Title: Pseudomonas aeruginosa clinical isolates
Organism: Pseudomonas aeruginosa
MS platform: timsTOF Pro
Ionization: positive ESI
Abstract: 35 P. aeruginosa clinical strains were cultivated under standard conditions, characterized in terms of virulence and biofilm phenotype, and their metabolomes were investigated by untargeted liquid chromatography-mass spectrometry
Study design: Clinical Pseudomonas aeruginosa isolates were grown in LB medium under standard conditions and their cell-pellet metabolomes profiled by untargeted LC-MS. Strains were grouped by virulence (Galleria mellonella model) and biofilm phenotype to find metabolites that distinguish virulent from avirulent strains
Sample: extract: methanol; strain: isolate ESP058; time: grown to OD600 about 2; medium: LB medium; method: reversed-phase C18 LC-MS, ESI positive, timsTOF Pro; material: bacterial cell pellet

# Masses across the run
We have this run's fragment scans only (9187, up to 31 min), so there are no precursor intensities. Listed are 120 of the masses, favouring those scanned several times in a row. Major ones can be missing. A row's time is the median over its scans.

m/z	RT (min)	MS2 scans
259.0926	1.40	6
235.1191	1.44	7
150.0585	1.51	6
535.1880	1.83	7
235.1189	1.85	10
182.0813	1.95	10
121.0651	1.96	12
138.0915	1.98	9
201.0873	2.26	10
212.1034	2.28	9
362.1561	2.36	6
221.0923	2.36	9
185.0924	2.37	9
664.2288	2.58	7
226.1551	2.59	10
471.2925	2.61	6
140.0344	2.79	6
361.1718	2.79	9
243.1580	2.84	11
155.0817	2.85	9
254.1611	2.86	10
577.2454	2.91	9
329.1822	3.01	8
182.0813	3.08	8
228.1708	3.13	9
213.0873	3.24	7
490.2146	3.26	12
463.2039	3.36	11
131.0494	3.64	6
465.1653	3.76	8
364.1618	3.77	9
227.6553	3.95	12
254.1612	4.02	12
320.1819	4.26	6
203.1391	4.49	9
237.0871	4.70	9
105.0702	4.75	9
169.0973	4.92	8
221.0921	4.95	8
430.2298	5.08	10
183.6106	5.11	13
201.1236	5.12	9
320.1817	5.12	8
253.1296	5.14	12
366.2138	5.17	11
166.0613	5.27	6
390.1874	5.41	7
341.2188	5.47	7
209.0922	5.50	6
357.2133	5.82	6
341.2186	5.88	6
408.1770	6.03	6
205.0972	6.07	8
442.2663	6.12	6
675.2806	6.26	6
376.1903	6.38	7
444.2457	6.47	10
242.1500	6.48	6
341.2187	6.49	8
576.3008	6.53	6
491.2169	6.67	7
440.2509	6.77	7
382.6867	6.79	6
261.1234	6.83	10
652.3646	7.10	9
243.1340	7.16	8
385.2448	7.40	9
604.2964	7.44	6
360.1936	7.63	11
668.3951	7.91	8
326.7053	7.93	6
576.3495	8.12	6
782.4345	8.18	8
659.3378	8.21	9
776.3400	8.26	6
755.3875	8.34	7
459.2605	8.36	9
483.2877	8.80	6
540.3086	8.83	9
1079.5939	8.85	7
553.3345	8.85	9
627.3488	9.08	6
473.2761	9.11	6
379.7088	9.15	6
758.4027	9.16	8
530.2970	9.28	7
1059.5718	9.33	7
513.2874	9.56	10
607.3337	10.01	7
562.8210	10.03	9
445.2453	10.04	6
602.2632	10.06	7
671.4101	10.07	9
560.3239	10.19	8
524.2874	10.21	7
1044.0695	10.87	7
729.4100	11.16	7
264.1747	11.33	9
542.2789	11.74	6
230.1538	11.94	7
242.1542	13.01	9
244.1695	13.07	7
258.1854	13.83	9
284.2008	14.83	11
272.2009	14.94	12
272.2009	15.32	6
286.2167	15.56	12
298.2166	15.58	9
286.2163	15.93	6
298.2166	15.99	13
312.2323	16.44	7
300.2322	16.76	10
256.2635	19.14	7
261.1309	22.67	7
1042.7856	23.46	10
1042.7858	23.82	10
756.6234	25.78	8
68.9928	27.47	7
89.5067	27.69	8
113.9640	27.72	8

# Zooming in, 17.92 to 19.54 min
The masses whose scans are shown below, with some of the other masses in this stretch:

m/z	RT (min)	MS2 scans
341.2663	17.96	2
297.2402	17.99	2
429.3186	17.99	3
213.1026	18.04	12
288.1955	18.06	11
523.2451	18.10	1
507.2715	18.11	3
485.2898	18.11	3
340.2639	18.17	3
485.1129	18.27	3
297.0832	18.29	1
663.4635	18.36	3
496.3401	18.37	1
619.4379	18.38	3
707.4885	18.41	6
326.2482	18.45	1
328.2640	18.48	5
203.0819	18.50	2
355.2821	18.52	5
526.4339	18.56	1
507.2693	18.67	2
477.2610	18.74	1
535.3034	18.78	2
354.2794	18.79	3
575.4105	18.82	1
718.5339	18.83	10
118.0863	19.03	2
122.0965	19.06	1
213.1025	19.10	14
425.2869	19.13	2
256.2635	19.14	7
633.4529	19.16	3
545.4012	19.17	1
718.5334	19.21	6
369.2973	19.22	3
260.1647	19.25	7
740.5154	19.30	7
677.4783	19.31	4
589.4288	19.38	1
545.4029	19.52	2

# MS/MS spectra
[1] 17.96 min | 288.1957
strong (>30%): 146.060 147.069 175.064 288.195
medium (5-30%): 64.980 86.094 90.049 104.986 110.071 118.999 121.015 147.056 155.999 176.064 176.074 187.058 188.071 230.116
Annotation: The ion is C18H26NO2+. Confidence 0.99.

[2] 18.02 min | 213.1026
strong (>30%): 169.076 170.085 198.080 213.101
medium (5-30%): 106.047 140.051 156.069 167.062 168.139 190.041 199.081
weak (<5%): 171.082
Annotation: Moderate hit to Harmine, COc1ccc2c(c1)[nH]c1c(C)nccc12; C13H12N2O as [M+H]+. The formula is firmer than the structure.

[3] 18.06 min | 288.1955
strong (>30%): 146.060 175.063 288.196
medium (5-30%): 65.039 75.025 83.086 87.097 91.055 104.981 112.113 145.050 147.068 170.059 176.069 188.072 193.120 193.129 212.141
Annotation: The ion is C18H26NO2+. Confidence 0.99. Likely class: Quinolines and derivatives.

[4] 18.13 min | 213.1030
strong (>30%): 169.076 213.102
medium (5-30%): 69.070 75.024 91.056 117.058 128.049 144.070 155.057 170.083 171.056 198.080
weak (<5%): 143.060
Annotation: Tentative: Harmine (C13H12N2O, [M+H]+), COc1ccc2c(c1)[nH]c1c(C)nccc12, or a close isomer.

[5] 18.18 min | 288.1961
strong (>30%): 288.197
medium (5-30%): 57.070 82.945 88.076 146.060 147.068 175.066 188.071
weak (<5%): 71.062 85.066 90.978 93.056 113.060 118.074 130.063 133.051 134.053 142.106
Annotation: The ion is C18H26NO2+. Confidence 0.98.

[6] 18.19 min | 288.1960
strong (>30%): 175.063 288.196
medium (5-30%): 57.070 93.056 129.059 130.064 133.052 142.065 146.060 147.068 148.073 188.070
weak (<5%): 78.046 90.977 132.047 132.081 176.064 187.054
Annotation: The ion is C18H26NO2+. Confidence 1.00. Likely class: Quinolines and derivatives.

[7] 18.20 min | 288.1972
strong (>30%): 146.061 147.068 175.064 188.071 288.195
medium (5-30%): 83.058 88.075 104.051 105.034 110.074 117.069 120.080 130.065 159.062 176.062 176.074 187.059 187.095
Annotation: The ion is C18H26NO2+. Confidence 1.00.

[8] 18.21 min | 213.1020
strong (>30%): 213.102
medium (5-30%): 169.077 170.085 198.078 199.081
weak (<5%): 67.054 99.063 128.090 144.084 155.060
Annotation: Putatively Harmine (C13H12N2O, [M+H]+): COc1ccc2c(c1)[nH]c1c(C)nccc12 No standard was run, so an isomer is possible.

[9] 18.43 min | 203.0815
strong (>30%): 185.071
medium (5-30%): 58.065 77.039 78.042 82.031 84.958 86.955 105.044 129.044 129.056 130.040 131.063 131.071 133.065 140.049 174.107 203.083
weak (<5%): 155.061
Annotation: Likely formula C11H10N2O2 ([M+H]+, ion C11H11N2O2+). Confidence 0.92.
Candidates for C11H10N2O2 [M+H]+, with the chance of each: Vasicinone, O=c1c2ccccc2nc2n1CCC2O, p=0.43; other, p=0.57

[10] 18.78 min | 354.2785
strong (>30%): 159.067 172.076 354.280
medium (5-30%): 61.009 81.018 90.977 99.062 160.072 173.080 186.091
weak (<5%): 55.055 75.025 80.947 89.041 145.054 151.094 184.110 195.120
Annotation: Likely formula C24H35NO ([M+H]+, ion C24H36NO+). Confidence 0.95.
Candidates for C24H35NO [M+H]+, with the chance of each: CCCCCCCCC=CCCCCCc1cc(=O)c2ccccc2[nH]1 (in silico), p=0.14; other, p=0.86

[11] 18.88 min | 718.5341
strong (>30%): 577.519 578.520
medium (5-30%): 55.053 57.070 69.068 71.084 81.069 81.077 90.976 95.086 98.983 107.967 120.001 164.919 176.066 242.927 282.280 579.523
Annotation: [M+H]+ of PE 34:1, C39H76NO8P (rule-based lipid annotation). Only the total of carbons and double bonds is known.

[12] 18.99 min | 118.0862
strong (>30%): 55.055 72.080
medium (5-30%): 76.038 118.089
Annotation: The ion is C5H12NO2+. Confidence 1.00.

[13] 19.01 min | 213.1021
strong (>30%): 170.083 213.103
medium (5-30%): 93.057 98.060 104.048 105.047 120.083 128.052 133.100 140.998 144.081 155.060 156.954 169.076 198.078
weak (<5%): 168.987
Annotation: Likely formula C13H12N2O ([M+H]+, ion C13H13N2O+). Confidence 0.96.

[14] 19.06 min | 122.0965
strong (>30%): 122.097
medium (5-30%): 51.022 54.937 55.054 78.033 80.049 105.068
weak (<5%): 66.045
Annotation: Mass differences fit C3H6 to 80.049. Likely formula C8H11N ([M+H]+, ion C8H12N+). Confidence 0.83.
Candidates, with the chance of each: 1-propylpyridin-1-ium, CCC[n+]1ccccc1 as [M]+, p=0.13; 6-methylhepta-2,4-dienenitrile, CC(C)C=CC=CC#N as [M+H]+, p=0.03; other, p=0.84

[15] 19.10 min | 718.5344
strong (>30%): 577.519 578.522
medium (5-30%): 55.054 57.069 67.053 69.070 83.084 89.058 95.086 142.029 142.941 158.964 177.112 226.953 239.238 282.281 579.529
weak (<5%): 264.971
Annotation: Level 3: PE 34:1 | C39H76NO8P | [M+H]+.

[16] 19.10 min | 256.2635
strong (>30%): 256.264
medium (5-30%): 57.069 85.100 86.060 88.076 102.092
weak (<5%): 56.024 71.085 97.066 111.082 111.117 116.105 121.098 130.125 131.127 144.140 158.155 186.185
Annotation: Likely formula C16H33NO ([M+H]+, ion C16H34NO+). Confidence 0.93.
Candidates for C16H33NO [M+H]+, with the chance of each: Palmitamide, CCCCCCCCCCCCCCCC(N)=O, p=0.07; amylamine-C11:0, CCCCCCCCCCC(=O)NCCCCC, p=0.05; other, p=0.88

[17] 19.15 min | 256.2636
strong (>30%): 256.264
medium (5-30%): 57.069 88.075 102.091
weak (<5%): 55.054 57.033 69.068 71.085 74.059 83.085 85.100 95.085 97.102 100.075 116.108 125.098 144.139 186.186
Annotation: Neutral formula C16H33NO ([M+H]+); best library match Palmitamide, SMILES CCCCCCCCCCCCCCCC(N)=O. Shorthand FA 16:0 amide. Chain isomers are possible.

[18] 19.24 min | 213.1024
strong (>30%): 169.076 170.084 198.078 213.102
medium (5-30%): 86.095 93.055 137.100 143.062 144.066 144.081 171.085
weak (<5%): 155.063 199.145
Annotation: Level 2: Harmine | C13H12N2O | [M+H]+ | COc1ccc2c(c1)[nH]c1c(C)nccc12 A positional isomer or stereoisomer could give the same spectrum.

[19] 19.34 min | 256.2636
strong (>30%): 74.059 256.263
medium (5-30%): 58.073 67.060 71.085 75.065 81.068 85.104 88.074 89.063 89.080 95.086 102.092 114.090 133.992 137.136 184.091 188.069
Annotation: Tentatively Palmitamide, CCCCCCCCCCCCCCCC(N)=O or a related isomer (C16H33NO, [M+H]+).

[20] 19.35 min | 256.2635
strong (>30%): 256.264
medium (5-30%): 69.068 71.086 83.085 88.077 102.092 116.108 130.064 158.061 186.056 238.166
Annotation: Likely formula C16H33NO ([M+H]+, ion C16H34NO+).

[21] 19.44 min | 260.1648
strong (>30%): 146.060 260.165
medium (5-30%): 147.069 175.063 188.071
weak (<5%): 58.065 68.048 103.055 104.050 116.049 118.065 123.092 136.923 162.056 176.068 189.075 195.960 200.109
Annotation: [M+H]+ of C16H21NO2, probably 2-heptyl-3-hydroxy-4(1H)-Quinolone, CCCCCCCc1nc2ccccc2c(O)c1O. A better scan would help confirm this. Confidence 0.75.
Candidates for C16H21NO2 [M+H]+, with the chance of each: 2-heptyl-3-hydroxy-4(1H)-Quinolone, CCCCCCCc1nc2ccccc2c(O)c1O, p=0.75; other, p=0.25

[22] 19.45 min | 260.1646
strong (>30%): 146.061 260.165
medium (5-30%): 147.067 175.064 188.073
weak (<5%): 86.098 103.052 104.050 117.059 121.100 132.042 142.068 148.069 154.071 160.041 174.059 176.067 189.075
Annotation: The ion is C16H22NO2+. A better scan would help confirm this.

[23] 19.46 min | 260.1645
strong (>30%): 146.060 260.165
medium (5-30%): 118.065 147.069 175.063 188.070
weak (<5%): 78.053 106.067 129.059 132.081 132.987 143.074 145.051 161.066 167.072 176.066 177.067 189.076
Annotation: Tentatively 2-heptyl-3-hydroxy-4(1H)-Quinolone, CCCCCCCc1nc2ccccc2c(O)c1O (C16H21NO2, [M+H]+). A better scan would help confirm this. Confidence 0.68.
Candidates for C16H21NO2 [M+H]+, with the chance of each: 2-heptyl-3-hydroxy-4(1H)-Quinolone, CCCCCCCc1nc2ccccc2c(O)c1O, p=0.68; other, p=0.32

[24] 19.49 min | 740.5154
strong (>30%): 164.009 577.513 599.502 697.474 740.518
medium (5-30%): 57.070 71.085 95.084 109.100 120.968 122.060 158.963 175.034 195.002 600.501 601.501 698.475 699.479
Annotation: Fragments with one fitting formula: 71.085 C5H11+, 57.070 C4H9+. No confident formula. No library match.

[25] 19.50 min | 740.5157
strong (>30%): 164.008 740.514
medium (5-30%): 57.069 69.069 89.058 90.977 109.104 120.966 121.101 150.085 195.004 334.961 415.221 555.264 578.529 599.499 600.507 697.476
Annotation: Mass differences fit C2H8NO4P to 599.499. Fragments with one fitting formula: 121.101 C9H13+, 57.069 C4H9+. No confident formula. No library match.

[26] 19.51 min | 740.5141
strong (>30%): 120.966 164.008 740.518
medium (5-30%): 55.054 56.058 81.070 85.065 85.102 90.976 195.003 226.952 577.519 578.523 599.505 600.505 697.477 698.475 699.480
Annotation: Fragments with one fitting formula: 85.102 C6H13+, 85.065 C5H9O+, 81.070 C6H9+, 55.054 C4H7+. No confident formula. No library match.

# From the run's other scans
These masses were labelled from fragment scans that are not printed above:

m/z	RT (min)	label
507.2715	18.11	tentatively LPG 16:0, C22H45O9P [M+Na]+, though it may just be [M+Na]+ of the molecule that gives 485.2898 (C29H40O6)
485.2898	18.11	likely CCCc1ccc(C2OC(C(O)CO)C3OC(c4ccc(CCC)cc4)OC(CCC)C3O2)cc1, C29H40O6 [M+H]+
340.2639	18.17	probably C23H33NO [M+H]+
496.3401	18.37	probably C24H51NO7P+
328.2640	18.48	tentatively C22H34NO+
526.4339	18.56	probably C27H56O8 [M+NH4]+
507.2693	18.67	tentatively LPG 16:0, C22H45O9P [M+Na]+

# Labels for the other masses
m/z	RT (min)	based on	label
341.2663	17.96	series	likely an ethoxylated polymer, one of a series with steps of C2H4O
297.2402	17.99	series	likely an ethoxylated polymer, one of a series with steps of C2H4O
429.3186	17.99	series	likely an ethoxylated polymer, one of a series with steps of C2H4O
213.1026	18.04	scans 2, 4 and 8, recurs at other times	putatively Harmine, C13H12N2O [M+H]+ (perhaps background, or a peak's tail)
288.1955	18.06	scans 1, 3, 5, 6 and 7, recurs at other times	C18H26NO2+ (perhaps background, or a peak's tail)
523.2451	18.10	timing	probably [M+K]+ of the molecule that gives 485.2898 (C29H40O6)
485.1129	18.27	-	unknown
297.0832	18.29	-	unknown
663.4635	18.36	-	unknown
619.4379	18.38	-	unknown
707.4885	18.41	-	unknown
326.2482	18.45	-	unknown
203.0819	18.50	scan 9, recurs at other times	probably C11H10N2O2 [M+H]+ (perhaps background, or a peak's tail)
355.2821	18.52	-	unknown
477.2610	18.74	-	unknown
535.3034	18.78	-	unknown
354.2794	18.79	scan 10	probably C24H35NO [M+H]+
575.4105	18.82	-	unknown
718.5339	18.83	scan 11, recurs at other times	PE 34:1, C39H76NO8P [M+H]+ (perhaps background, or a peak's tail)
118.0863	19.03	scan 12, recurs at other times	C5H12NO2+ (perhaps background, or a peak's tail)
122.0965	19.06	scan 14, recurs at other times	probably C8H11N [M+H]+ (perhaps background, or a peak's tail)
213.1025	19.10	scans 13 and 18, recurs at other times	putatively Harmine, C13H12N2O [M+H]+ (perhaps background, or a peak's tail)
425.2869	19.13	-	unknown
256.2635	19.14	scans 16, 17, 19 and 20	putatively Palmitamide or an isomer, C16H33NO [M+H]+, usually a lab contaminant
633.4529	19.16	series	likely an ethoxylated polymer, one of a series with steps of C2H4O
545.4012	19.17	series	likely an ethoxylated polymer, one of a series with steps of C2H4O
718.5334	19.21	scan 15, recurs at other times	PE 34:1, C39H76NO8P [M+H]+ (perhaps background, or a peak's tail)
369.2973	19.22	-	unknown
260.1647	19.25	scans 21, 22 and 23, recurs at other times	likely 2-heptyl-3-hydroxy-4(1H)-Quinolone, C16H21NO2 [M+H]+ (perhaps background, or a peak's tail)
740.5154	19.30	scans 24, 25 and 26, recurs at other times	unknown (perhaps background, or a peak's tail)
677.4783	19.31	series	likely an ethoxylated polymer, one of a series with steps of C2H4O
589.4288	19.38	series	likely an ethoxylated polymer, one of a series with steps of C2H4O
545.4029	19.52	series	likely an ethoxylated polymer, one of a series with steps of C2H4O

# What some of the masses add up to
- At 18.11 min, 2 masses probably come from one molecule, likely CCCc1ccc(C2OC(C(O)CO)C3OC(c4ccc(CCC)cc4)OC(CCC)C3O2)cc1 (C29H40O6): 485.2898 [M+H]+ and 523.2451 [M+K]+.